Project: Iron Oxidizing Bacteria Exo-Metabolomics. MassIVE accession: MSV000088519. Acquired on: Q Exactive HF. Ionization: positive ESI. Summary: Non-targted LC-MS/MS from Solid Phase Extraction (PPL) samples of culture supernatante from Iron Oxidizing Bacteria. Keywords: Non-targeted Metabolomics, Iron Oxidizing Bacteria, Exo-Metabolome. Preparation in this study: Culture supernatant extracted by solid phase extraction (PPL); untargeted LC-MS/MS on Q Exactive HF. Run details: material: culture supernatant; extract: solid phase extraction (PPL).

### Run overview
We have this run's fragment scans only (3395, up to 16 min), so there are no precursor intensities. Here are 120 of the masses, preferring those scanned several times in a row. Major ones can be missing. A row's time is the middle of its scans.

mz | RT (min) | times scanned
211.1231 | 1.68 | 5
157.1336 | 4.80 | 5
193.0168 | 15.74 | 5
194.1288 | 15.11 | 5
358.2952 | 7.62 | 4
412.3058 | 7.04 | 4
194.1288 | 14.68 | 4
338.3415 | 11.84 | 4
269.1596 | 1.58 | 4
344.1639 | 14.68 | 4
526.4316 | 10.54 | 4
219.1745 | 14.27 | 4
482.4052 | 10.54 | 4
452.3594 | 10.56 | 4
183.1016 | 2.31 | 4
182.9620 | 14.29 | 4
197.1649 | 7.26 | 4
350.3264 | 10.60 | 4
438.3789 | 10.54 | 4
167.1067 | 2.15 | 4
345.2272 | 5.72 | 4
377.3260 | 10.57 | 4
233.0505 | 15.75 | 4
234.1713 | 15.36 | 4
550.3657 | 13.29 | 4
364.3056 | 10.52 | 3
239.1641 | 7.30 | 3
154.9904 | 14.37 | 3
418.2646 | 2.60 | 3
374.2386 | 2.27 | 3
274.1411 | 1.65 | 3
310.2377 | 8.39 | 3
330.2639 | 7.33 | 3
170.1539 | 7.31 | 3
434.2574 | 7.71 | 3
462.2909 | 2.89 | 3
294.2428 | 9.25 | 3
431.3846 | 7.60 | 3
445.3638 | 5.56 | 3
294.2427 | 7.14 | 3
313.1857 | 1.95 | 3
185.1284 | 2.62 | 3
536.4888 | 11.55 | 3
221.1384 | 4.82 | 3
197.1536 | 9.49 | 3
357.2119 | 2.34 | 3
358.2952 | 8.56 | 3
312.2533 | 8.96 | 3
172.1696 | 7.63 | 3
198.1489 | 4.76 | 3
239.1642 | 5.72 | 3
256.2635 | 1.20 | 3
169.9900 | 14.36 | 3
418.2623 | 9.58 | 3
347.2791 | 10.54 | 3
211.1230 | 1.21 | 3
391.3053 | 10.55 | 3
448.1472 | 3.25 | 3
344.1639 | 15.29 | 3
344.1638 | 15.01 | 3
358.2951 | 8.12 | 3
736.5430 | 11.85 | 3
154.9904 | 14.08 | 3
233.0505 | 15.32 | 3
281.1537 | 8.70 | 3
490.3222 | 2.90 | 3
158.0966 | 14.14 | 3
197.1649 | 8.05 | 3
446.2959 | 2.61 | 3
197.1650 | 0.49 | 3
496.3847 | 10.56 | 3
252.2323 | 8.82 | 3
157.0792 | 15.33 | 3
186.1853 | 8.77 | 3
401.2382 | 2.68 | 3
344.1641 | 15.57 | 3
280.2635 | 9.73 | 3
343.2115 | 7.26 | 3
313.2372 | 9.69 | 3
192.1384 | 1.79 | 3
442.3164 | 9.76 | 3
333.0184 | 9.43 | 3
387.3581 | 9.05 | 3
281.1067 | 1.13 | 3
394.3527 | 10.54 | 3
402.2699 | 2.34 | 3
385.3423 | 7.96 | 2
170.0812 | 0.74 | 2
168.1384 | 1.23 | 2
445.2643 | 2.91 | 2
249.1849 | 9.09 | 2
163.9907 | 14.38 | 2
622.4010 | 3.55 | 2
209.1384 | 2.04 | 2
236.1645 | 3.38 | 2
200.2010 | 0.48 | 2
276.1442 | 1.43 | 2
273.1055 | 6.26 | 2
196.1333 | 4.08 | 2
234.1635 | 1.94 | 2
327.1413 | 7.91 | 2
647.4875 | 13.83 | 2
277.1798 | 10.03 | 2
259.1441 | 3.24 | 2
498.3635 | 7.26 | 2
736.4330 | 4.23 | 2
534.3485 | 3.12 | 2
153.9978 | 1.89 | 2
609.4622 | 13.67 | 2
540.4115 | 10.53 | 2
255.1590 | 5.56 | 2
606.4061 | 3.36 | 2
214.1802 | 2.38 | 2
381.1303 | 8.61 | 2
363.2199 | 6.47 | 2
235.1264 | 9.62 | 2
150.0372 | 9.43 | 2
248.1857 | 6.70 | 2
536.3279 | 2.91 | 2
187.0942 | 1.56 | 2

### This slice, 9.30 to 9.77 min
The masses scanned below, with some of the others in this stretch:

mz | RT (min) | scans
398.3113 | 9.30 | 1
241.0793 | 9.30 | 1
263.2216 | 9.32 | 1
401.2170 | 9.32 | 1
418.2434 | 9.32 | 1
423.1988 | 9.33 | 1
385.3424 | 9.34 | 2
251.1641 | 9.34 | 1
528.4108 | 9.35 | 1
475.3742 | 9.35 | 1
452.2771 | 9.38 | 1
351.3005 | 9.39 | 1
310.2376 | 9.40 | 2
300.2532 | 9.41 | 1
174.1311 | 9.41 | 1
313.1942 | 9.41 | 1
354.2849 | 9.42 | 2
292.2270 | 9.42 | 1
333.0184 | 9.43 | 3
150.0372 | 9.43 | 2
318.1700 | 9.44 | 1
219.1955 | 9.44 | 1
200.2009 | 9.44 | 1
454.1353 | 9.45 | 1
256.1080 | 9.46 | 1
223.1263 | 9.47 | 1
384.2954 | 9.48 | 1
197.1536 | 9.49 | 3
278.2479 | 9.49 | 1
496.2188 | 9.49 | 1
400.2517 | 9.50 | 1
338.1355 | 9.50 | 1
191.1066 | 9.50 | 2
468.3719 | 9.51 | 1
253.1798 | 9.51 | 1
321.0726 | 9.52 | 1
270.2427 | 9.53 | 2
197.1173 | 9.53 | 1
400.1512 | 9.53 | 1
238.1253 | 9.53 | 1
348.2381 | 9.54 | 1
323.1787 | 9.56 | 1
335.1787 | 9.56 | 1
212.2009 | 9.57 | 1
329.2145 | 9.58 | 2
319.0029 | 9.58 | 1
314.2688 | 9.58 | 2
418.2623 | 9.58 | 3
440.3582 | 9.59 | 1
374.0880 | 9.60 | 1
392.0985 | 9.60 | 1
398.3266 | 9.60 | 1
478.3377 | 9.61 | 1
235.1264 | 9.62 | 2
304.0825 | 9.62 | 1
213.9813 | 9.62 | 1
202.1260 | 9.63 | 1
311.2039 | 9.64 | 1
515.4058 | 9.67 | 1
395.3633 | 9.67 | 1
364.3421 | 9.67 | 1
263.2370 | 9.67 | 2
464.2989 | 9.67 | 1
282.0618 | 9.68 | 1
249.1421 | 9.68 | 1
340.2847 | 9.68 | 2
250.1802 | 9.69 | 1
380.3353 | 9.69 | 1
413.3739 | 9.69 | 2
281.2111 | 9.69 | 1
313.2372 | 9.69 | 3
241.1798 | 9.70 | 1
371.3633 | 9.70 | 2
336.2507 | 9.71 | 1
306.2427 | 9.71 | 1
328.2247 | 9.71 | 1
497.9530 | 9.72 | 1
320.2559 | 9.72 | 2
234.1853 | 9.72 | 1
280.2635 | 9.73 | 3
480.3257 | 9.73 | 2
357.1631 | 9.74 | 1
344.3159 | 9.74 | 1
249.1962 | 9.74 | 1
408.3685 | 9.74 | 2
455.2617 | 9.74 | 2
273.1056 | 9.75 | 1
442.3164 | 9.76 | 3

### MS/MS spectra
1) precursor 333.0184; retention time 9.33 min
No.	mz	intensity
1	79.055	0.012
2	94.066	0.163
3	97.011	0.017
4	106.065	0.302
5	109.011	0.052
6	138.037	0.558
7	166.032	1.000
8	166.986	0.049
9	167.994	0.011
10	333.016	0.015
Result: Small ions: 106.065 C7H8N+, 94.066 C6H8N+. Candidate ion formulas, none certain: C14H9N2O6S+ 0.23. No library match.

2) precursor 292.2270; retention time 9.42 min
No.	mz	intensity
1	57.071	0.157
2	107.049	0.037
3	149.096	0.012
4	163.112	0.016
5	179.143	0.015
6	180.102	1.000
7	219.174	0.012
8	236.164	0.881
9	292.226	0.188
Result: C18H30NO2+; most likely C18H29NO2 as [M+H]+. No structure assigned. Confidence 0.98. Likely class: Benzene and substituted derivatives.
Chance of each structure for C18H29NO2 [M+H]+:
3-(3,5-ditert-butyl-4-hydroxyphenyl)-2-methylpropanamide, CC(Cc1cc(C(C)(C)C)c(O)c(C(C)(C)C)c1)C(N)=O 13%
none of these 87%
Peak formulas, by exact mass:
m/z 292.226 C18H30NO2+ (precursor)
m/z 236.164 C14H22NO2+ (loss of C4H8)
m/z 180.102 C10H14NO2+ (loss of C8H16)
m/z 57.071 C4H9+

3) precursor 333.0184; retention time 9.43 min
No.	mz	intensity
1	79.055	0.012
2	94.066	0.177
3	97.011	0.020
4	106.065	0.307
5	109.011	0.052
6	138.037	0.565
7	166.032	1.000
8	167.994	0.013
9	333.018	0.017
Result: Small ions: 106.065 C7H8N+, 94.066 C6H8N+. Candidate ion formulas, none certain: C14H9N2O6S+ 0.22. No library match.

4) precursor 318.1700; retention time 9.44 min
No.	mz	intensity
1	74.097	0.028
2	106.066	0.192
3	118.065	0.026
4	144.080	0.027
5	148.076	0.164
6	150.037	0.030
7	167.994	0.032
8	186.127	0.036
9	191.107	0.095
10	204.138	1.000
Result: Ion formula C18H24NO4+; adduct and structure open. Confidence 0.96.
Peak formulas, by exact mass:
m/z 204.138 C13H18NO+ (loss of C5H6O3)
m/z 191.107 C12H15O2+ (loss of C6H9NO2)
m/z 148.076 C9H10NO+ (loss of C9H14O3)
m/z 106.066 C7H8N+

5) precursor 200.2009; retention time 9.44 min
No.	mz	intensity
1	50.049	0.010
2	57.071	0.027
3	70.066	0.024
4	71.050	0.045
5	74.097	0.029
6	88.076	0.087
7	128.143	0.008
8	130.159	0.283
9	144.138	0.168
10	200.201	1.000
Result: C12H26NO+; most likely C12H25NO as [M+H]+. No structure assigned. Confidence 0.99.
Chance of each structure for C12H25NO [M+H]+:
N,N-dibutylbutanamide, CCCCN(CCCC)C(=O)CCC 47%
none of these 53%
Peak formulas, by exact mass:
m/z 200.201 C12H26NO+ (precursor)
m/z 144.138 C8H18NO+ (loss of C4H8)
m/z 130.159 C8H20N+ (loss of C4H6O)
m/z 88.076 C4H10NO+ (loss of C8H16)
m/z 74.097 C4H12N+ (loss of C8H14O)
m/z 71.050 C4H7O+ (loss of C8H19N)
m/z 70.066 C4H8N+ (loss of C8H18O)
m/z 57.071 C4H9+ (loss of C8H17NO)

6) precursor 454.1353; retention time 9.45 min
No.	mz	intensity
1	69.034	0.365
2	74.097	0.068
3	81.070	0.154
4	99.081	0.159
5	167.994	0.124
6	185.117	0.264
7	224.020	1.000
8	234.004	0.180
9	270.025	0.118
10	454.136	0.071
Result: Small ions: 99.081 C6H11O+, 81.070 C6H9+, 74.097 C4H12N+, 69.034 C4H5O+. Candidate ion formulas, none certain: C21H28NO6S2+ 0.11. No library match.

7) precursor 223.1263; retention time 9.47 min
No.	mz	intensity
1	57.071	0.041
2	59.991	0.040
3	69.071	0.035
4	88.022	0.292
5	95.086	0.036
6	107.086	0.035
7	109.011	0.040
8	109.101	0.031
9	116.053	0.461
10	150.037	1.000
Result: C12H19N2S+; most likely C12H18N2S as [M+H]+. No structure assigned. Confidence 0.94.
Chance of each structure for C12H18N2S [M+H]+:
CCN(CC)C(=S)N(C)c1ccccc1 (in silico) 17%
none of these 83%
Peak formulas, by exact mass:
m/z 150.037 C8H8NS+ (loss of C4H11N)
m/z 116.053 C5H10NS+ (loss of C7H9N)
m/z 109.011 C6H5S+ (loss of C6H14N2)
m/z 88.022 C3H6NS+ (loss of C9H13N)
m/z 59.991 CH2NS+ (loss of C11H17N)
m/z 57.071 C4H9+ (loss of C8H10N2S)

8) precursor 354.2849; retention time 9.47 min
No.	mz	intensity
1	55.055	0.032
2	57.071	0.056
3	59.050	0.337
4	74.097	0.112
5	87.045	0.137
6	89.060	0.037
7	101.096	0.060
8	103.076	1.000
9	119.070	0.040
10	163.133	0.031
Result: C17H40NO6+; most likely C17H36O6 as [M+NH4]+. No structure assigned. Confidence 0.94.
Chance of each structure for C17H36O6 [M+NH4]+:
CCCCOCCOCCOCOCCOCCOCCCC 42%
none of these 58%
Peak formulas, by exact mass:
m/z 119.070 C5H11O3+
m/z 103.076 C5H11O2+
m/z 101.096 C6H13O+
m/z 87.045 C4H7O2+
m/z 59.050 C3H7O+
m/z 57.071 C4H9+

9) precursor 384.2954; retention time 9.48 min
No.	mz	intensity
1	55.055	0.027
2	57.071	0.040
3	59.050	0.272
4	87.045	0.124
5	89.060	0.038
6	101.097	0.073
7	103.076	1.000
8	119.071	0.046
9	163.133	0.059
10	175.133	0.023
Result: C18H42NO7+; most likely C18H38O7 as [M+NH4]+. No structure assigned. Confidence 0.94. Likely class: Organooxygen compounds.
Chance of each structure for C18H38O7 [M+NH4]+:
CCCCOCCOCCOCOCOCCOCCOCCCC (in silico) 21%
none of these 79%
Peak formulas, by exact mass:
m/z 163.133 C8H19O3+
m/z 119.071 C5H11O3+
m/z 103.076 C5H11O2+
m/z 101.097 C6H13O+
m/z 87.045 C4H7O2+
m/z 59.050 C3H7O+

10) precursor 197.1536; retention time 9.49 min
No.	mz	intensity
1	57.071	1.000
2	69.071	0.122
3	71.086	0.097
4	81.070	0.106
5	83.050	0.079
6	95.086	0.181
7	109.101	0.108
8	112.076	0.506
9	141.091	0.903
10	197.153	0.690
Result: Losses from the precursor: C4H8 to 141.091. Small ions: 141.091 C8H13O2+, 109.101 C8H13+, 95.086 C7H11+, 83.050 C5H7O+, 81.070 C6H9+, 71.086 C5H11+, 69.071 C5H9+. No confident formula. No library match.

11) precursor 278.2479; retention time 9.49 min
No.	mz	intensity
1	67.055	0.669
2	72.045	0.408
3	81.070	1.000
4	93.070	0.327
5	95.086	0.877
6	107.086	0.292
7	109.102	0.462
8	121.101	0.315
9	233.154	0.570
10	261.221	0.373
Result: A weak lead: FA 18:3 amide, C18H31NO, [M+H]+. Confidence 0.65.
Peak formulas, by exact mass:
m/z 261.221 C18H29O+ (loss of NH3)
m/z 121.101 C9H13+ (loss of C9H19NO)
m/z 109.102 C8H13+ (loss of C10H19NO)
m/z 107.086 C8H11+ (loss of C10H21NO)
m/z 95.086 C7H11+ (loss of C11H21NO)
m/z 93.070 C7H9+ (loss of C11H23NO)
m/z 81.070 C6H9+ (loss of C12H23NO)
m/z 72.045 C3H6NO+
m/z 67.055 C5H7+

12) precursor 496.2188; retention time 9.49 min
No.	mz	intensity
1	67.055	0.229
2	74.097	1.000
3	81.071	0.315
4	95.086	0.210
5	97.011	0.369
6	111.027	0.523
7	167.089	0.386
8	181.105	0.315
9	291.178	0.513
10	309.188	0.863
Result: Small ions: 95.086 C7H11+, 81.071 C6H9+, 74.097 C4H12N+, 67.055 C5H7+. No confident formula. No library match.

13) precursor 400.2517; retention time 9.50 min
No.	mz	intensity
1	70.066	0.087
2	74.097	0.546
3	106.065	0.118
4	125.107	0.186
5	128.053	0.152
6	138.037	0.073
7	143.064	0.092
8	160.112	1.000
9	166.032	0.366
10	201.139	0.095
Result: Ion formula probably C21H38NO4S+. Another ion of the same compound would help confirm this. Confidence 0.83.
Peak formulas, by exact mass:
m/z 166.032 C8H8NOS+
m/z 160.112 C11H14N+
m/z 138.037 C7H8NS+
m/z 128.053 C6H10NS+
m/z 106.065 C7H8N+
m/z 74.097 C4H12N+
m/z 70.066 C4H8N+

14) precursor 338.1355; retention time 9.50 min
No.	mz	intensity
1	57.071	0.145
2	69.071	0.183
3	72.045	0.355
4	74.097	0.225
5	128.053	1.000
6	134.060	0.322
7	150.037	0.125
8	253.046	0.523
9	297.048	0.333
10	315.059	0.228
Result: Small ions: 74.097 C4H12N+, 72.045 C3H6NO+, 69.071 C5H9+. Candidate ion formulas, none certain: C16H24N3OS2+ 0.45. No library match.

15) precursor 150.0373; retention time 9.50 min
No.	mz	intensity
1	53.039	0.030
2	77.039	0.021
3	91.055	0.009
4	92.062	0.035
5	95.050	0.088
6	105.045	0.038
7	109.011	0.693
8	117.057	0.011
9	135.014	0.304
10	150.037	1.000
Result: Ion formula C8H8NS+; adduct and structure open. May be an in-source fragment. Confidence 1.00.
Peak formulas, by exact mass:
m/z 150.037 C8H8NS+ (precursor)
m/z 135.014 C7H5NS+•
m/z 109.011 C6H5S+ (loss of C2H3N)
m/z 53.039 C4H5+ (loss of C4H3NS)

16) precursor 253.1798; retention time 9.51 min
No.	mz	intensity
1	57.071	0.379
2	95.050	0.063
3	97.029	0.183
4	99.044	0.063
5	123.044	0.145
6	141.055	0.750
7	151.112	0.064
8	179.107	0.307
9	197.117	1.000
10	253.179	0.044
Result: C15H25O3+; most likely C15H24O3 as [M+H]+. No structure assigned. Confidence 0.95.
Chance of each structure for C15H24O3 [M+H]+:
5,7-ditert-butyl-8-oxabicyclo[3.2.1]octane-3,6-dione, CC(C)(C)C1C(=O)C2(C(C)(C)C)CC(=O)CC1O2 9%
CC(C)(C)CC(=O)C=CC=CC(=O)OC(C)(C)C (in silico) 4%
none of these 87%
Peak formulas, by exact mass:
m/z 253.179 C15H25O3+ (precursor)
m/z 197.117 C11H17O3+ (loss of C4H8)
m/z 179.107 C11H15O2+ (loss of C4H10O)
m/z 151.112 C10H15O+ (loss of C5H10O2)
m/z 141.055 C7H9O3+ (loss of C8H16)
m/z 123.044 C7H7O2+ (loss of C8H18O)
m/z 99.044 C5H7O2+ (loss of C10H18O)
m/z 97.029 C5H5O2+ (loss of C10H20O)
m/z 95.050 C6H7O+ (loss of C9H18O2)
m/z 57.071 C4H9+ (loss of C11H16O3)

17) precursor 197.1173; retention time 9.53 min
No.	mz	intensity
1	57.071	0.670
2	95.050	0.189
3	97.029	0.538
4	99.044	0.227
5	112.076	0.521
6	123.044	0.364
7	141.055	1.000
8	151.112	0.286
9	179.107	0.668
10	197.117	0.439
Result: Ion formula C11H17O3+; adduct and structure open. Confidence 1.00.
Peak formulas, by exact mass:
m/z 197.117 C11H17O3+ (precursor)
m/z 179.107 C11H15O2+ (loss of H2O)
m/z 151.112 C10H15O+ (loss of CH2O2)
m/z 141.055 C7H9O3+ (loss of C4H8)
m/z 123.044 C7H7O2+ (loss of C4H10O)
m/z 99.044 C5H7O2+ (loss of C6H10O)
m/z 97.029 C5H5O2+ (loss of C6H12O)
m/z 95.050 C6H7O+ (loss of C5H10O2)
m/z 57.071 C4H9+ (loss of C7H8O3)

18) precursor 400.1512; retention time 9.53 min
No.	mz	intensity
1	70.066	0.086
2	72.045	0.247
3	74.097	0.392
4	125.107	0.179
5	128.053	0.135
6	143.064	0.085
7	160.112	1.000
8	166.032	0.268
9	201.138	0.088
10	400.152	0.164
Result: Candidate ion formulas, none certain: C21H26N3OS2+ 0.80. The first would be C21H25N3OS2 as [M+H]+. Assuming C21H26N3OS2+: peaks explained: 201.138 C13H17N2+, 166.032 C8H8NOS+, 160.112 C11H14N+, 143.064 C6H11N2S+, 128.053 C6H10NS+, 125.107 C7H13N2+, 74.097 C4H12N+, 72.045 C3H6NO+, 70.066 C4H8N+. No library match.

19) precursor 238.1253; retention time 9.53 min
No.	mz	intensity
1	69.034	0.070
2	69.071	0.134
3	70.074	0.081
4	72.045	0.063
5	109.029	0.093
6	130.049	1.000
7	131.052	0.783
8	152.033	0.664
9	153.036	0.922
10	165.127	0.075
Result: Small ions: 72.045 C3H6NO+, 69.071 C5H9+, 69.034 C4H5O+. No confident formula. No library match.

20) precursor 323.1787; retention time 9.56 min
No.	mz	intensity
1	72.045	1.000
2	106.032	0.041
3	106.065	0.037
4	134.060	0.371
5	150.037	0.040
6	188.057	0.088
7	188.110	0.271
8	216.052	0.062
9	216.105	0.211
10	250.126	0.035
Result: Small ions: 134.060 C8H8NO+, 72.045 C3H6NO+. Candidate ion formulas, none certain: C17H27N2O2S+ 0.37. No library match.

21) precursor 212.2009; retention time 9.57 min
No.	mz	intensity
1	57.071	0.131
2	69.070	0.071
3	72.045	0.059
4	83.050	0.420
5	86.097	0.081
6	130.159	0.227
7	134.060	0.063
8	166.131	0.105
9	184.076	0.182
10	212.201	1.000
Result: Small ions: 130.159 C8H20N+, 86.097 C5H12N+, 83.050 C5H7O+, 72.045 C3H6NO+, 69.070 C5H9+. Often a marker: 86.097 (leucine or isoleucine immonium); isomers are possible. No confident formula. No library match.

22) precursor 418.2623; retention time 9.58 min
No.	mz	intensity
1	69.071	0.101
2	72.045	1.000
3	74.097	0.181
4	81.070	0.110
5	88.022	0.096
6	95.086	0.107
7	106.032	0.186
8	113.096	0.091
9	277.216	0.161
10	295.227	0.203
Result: C21H40NO5S+; most likely C21H39NO5S as [M+H]+. No structure assigned. Confidence 0.85.
Peak formulas, by exact mass:
m/z 295.227 C18H31O3+ (loss of C3H9NO2S)
m/z 277.216 C18H29O2+
m/z 113.096 C7H13O+
m/z 106.032 C3H8NOS+
m/z 95.086 C7H11+
m/z 88.022 C3H6NS+
m/z 81.070 C6H9+
m/z 74.097 C4H12N+
m/z 72.045 C3H6NO+
m/z 69.071 C5H9+

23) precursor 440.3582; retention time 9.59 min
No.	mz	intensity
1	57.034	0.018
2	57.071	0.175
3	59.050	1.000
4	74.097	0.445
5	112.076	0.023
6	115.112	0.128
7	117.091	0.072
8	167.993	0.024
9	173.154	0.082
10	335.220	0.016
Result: Small ions: 173.154 C10H21O2+, 117.091 C6H13O2+, 115.112 C7H15O+, 74.097 C4H12N+. No confident formula. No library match.

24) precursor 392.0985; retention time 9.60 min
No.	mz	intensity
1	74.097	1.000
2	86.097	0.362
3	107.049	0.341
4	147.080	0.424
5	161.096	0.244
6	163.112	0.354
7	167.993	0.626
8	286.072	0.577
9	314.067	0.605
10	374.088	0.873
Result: Losses from the precursor: H2O to 374.088. Small ions: 161.096 C11H13O+, 107.049 C7H7O+, 86.097 C5H12N+, 74.097 C4H12N+. Often a marker: 86.097 (leucine or isoleucine immonium); isomers are possible. No confident formula. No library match.

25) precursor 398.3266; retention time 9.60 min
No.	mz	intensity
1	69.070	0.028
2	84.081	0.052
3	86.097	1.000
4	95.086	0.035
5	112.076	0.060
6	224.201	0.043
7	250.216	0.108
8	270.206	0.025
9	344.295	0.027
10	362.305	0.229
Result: Ion formula C23H44NO4+; adduct and structure open. Confidence 1.00.
Peak formulas, by exact mass:
m/z 250.216 C16H28NO+ (loss of C7H16O3)
m/z 224.201 C14H26NO+ (loss of C9H18O3)
m/z 112.076 C6H10NO+
m/z 86.097 C5H12N+
m/z 84.081 C5H10N+

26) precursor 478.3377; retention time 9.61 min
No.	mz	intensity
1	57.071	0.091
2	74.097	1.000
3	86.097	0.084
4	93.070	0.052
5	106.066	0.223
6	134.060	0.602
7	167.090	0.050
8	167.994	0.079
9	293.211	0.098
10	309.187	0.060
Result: Candidate ion formulas, none certain: C24H48NO8+ 0.72. Assuming C24H48NO8+: assigned ions: 93.070 C7H9+, 57.071 C4H9+. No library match.

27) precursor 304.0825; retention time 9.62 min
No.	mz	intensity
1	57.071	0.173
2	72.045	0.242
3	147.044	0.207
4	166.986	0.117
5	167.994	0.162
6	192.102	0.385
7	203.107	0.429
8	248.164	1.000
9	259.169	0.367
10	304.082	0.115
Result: Small ions: 72.045 C3H6NO+. No confident formula. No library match.

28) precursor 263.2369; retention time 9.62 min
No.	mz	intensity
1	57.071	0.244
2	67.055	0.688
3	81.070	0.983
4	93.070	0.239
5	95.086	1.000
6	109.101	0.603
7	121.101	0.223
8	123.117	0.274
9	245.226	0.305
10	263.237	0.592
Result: Ion formula C18H31O+; adduct and structure open. Confidence 1.00.
Peak formulas, by exact mass:
m/z 263.237 C18H31O+ (precursor)
m/z 245.226 C18H29+ (loss of H2O)
m/z 123.117 C9H15+ (loss of C9H16O)
m/z 121.101 C9H13+ (loss of C9H18O)
m/z 109.101 C8H13+ (loss of C10H18O)
m/z 95.086 C7H11+ (loss of C11H20O)
m/z 93.070 C7H9+ (loss of C11H22O)
m/z 81.070 C6H9+ (loss of C12H22O)
m/z 67.055 C5H7+ (loss of C13H24O)
m/z 57.071 C4H9+

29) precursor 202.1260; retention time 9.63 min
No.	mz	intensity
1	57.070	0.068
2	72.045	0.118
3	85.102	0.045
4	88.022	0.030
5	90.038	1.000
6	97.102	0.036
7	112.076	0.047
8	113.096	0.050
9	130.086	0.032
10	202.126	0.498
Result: C10H20NOS+; most likely C10H19NOS as [M+H]+. No structure assigned. Confidence 0.74.
Chance of each structure for C10H19NOS [M+H]+:
1-(1,3-thiazolidin-3-yl)heptan-1-one, CCCCCCC(=O)N1CCSC1 39%
none of these 61%
Peak formulas, by exact mass:
m/z 202.126 C10H20NOS+ (precursor)
m/z 113.096 C7H13O+ (loss of C3H7NS)
m/z 112.076 C6H10NO+ (loss of C4H10S)
m/z 90.038 C3H8NS+ (loss of C7H12O)
m/z 85.102 C6H13+ (loss of C4H7NOS)
m/z 72.045 C3H6NO+ (loss of C7H14S)
m/z 57.070 C4H9+ (loss of C6H11NOS)

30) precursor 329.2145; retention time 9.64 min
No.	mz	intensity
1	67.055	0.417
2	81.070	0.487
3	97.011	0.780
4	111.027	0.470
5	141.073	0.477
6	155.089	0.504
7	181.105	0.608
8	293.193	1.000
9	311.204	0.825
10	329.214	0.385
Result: Ion formula probably C18H33O3S+. Confidence 0.76.
Peak formulas, by exact mass:
m/z 329.214 C18H33O3S+ (precursor)
m/z 311.204 C18H31O2S+ (loss of H2O)
m/z 181.105 C11H17S+ (loss of C7H16O3)
m/z 155.089 C9H15S+ (loss of C9H18O3)
m/z 141.073 C8H13S+ (loss of C10H20O3)
m/z 111.027 C6H7S+
m/z 97.011 C5H5S+
m/z 81.070 C6H9+
m/z 67.055 C5H7+

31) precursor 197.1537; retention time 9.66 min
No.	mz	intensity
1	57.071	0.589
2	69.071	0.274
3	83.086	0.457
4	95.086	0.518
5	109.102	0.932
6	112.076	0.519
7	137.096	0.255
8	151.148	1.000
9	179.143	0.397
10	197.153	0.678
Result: Losses from the precursor: H2O to 179.143, CH2O2 to 151.148. Small ions: 151.148 C11H19+, 137.096 C9H13O+, 109.102 C8H13+, 95.086 C7H11+, 83.086 C6H11+, 69.071 C5H9+. No confident formula. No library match.

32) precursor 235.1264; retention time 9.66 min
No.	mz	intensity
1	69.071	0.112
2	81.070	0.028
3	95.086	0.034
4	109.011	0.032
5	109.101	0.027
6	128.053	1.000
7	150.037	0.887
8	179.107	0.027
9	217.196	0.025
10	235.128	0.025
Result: C13H19N2S+; most likely C13H18N2S as [M+H]+. No structure assigned. Confidence 0.92.
Chance of each structure for C13H18N2S [M+H]+:
CN(C(=S)N1CCCCC1)c1ccccc1 (in silico) 17%
2-(1-methyl-4-pyridinylidene)-1-piperidin-1-ylethanethione, CN1C=CC(=CC(=S)N2CCCCC2)C=C1 4%
none of these 79%
Peak formulas, by exact mass:
m/z 235.128 C13H19N2S+ (precursor)
m/z 150.037 C8H8NS+ (loss of C5H11N)
m/z 128.053 C6H10NS+ (loss of C7H9N)
m/z 69.071 C5H9+ (loss of C8H10N2S)

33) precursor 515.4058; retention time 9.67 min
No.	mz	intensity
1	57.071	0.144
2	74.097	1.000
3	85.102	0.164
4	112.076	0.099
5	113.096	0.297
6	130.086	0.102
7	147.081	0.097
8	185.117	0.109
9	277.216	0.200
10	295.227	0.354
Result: Candidate ion formulas, none certain: C28H55N2O6+ 0.68. Assuming C28H55N2O6+: peaks explained: 295.227 C18H31O3+, 277.216 C18H29O2+, 185.117 C10H17O3+, 147.081 C10H11O+, 130.086 C6H12NO2+, 113.096 C7H13O+, 112.076 C6H10NO+, 85.102 C6H13+, 74.097 C4H12N+, 57.071 C4H9+. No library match.

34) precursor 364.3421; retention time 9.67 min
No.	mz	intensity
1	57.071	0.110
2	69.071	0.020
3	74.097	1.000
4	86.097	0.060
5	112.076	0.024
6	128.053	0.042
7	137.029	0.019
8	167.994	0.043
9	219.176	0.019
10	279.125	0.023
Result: Small ions: 86.097 C5H12N+, 74.097 C4H12N+. No confident formula. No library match.

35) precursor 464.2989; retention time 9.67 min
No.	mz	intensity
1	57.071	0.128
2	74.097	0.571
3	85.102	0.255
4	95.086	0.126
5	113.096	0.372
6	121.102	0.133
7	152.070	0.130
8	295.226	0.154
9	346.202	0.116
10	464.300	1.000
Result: Ion formula probably C24H43NNaO6+. Another ion of the same compound would help confirm this. Confidence 0.79.
Peak formulas, by exact mass:
m/z 464.300 C24H43NNaO6+ (precursor)
m/z 295.226 C16H32NaO3+ (loss of C8H11NO3)
m/z 152.070 C8H10NO2+
m/z 121.102 C9H13+
m/z 113.096 C7H13O+
m/z 95.086 C7H11+
m/z 85.102 C6H13+
m/z 74.097 C4H12N+
m/z 57.071 C4H9+

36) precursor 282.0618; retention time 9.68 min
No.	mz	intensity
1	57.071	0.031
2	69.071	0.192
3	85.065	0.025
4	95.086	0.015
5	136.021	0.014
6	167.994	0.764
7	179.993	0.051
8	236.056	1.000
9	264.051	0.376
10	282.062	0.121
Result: C13H16NO2S2+; most likely C13H15NO2S2 as [M+H]+. No structure assigned. Confidence 0.99.
Peak formulas, by exact mass:
m/z 282.062 C13H16NO2S2+ (precursor)
m/z 264.051 C13H14NOS2+ (loss of H2O)
m/z 236.056 C12H14NS2+ (loss of CH2O2)
m/z 179.993 C8H6NS2+ (loss of C5H10O2)
m/z 167.994 C7H6NS2+ (loss of C6H10O2)
m/z 69.071 C5H9+

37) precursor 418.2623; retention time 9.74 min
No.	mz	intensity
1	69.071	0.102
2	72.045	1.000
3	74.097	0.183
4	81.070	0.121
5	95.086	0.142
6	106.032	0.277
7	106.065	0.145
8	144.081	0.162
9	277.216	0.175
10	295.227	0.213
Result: C21H40NO5S+; most likely C21H39NO5S as [M+H]+. No structure assigned. Confidence 0.85.
Peak formulas, by exact mass:
m/z 295.227 C18H31O3+ (loss of C3H9NO2S)
m/z 277.216 C18H29O2+
m/z 144.081 C10H10N+
m/z 106.065 C7H8N+
m/z 106.032 C3H8NOS+
m/z 95.086 C7H11+
m/z 81.070 C6H9+
m/z 74.097 C4H12N+
m/z 72.045 C3H6NO+
m/z 69.071 C5H9+

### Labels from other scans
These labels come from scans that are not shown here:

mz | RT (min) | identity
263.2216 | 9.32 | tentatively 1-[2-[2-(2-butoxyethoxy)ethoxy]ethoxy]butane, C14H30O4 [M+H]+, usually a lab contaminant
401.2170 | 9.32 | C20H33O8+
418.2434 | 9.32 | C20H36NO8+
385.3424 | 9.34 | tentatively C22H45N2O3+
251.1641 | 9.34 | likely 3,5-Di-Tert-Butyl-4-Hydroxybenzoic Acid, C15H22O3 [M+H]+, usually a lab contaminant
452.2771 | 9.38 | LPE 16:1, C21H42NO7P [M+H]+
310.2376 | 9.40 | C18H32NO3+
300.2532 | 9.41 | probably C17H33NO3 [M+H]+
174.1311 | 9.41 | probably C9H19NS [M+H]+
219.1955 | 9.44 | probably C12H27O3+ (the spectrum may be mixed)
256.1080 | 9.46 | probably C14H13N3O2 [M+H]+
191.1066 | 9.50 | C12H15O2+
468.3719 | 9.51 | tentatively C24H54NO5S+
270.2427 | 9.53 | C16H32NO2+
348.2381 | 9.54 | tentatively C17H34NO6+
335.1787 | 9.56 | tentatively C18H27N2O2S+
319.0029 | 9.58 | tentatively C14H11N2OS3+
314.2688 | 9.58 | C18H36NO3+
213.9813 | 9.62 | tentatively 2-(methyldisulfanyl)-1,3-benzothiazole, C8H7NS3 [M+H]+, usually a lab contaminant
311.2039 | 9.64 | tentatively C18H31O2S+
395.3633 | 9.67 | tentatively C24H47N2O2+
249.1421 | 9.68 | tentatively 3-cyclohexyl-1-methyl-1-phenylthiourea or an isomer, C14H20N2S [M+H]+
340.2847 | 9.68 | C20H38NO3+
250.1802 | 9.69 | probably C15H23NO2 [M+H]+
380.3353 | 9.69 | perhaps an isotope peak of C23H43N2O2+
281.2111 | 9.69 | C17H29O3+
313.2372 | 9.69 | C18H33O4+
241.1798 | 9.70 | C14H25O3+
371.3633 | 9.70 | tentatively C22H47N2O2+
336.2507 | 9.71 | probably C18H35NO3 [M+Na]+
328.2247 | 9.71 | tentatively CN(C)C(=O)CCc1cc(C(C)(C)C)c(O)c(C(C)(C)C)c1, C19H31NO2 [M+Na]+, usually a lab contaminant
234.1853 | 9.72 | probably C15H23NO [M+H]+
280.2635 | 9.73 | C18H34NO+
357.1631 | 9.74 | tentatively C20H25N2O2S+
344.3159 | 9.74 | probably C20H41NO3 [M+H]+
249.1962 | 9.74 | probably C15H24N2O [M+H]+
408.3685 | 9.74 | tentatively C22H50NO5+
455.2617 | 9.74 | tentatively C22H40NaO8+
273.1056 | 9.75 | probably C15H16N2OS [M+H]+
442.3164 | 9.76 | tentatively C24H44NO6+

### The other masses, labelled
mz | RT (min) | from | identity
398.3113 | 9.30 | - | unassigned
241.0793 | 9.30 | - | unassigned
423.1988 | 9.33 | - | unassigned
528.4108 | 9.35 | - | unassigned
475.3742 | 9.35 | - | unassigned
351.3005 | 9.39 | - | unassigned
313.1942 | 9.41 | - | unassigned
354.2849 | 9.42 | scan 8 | probably C17H36O6 [M+NH4]+
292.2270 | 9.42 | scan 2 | probably C18H29NO2 [M+H]+
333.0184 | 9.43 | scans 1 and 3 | unassigned
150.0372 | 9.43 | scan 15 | C8H8NS+
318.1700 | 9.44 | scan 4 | C18H24NO4+
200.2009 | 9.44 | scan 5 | probably C12H25NO [M+H]+
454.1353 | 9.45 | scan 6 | unassigned
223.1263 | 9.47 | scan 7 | probably C12H18N2S [M+H]+
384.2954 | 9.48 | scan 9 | probably C18H38O7 [M+NH4]+
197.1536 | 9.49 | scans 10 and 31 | unassigned
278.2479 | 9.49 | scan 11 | tentatively FA 18:3 amide, C18H31NO [M+H]+
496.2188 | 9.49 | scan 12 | unassigned
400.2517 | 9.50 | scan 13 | tentatively C21H38NO4S+
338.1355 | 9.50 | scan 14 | unassigned
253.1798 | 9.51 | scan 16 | probably C15H24O3 [M+H]+
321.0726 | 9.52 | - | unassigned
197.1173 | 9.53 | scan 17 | C11H17O3+
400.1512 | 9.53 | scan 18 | unassigned
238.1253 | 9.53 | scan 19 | unassigned
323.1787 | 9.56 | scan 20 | unassigned
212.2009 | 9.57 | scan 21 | unassigned
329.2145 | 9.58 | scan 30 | tentatively C18H33O3S+
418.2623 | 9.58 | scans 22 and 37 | probably C21H39NO5S [M+H]+
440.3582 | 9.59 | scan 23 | unassigned
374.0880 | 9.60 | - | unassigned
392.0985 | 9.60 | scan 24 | unassigned
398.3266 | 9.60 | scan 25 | C23H44NO4+
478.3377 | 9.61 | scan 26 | unassigned
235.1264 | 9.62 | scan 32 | probably C13H18N2S [M+H]+
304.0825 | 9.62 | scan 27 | unassigned
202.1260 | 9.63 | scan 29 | probably C10H19NOS [M+H]+
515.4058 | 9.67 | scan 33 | unassigned
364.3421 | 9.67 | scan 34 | unassigned
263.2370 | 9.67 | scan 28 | C18H31O+
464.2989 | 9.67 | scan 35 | tentatively C24H43NNaO6+
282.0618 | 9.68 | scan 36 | probably C13H15NO2S2 [M+H]+
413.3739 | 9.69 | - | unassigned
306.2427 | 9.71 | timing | probably [M+H]+ of the molecule that gives 328.2247 (tentatively CN(C)C(=O)CCc1cc(C(C)(C)C)c(O)c(C(C)(C)C)c1), usually a lab contaminant
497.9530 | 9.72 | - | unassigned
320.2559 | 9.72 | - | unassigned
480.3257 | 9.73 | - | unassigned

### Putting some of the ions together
- At 9.71 min, 2 masses probably come from one molecule, tentatively CN(C)C(=O)CCc1cc(C(C)(C)C)c(O)c(C(C)(C)C)c1 (C19H31NO2), usually a lab contaminant: 328.2247 [M+Na]+ and 306.2427 [M+H]+.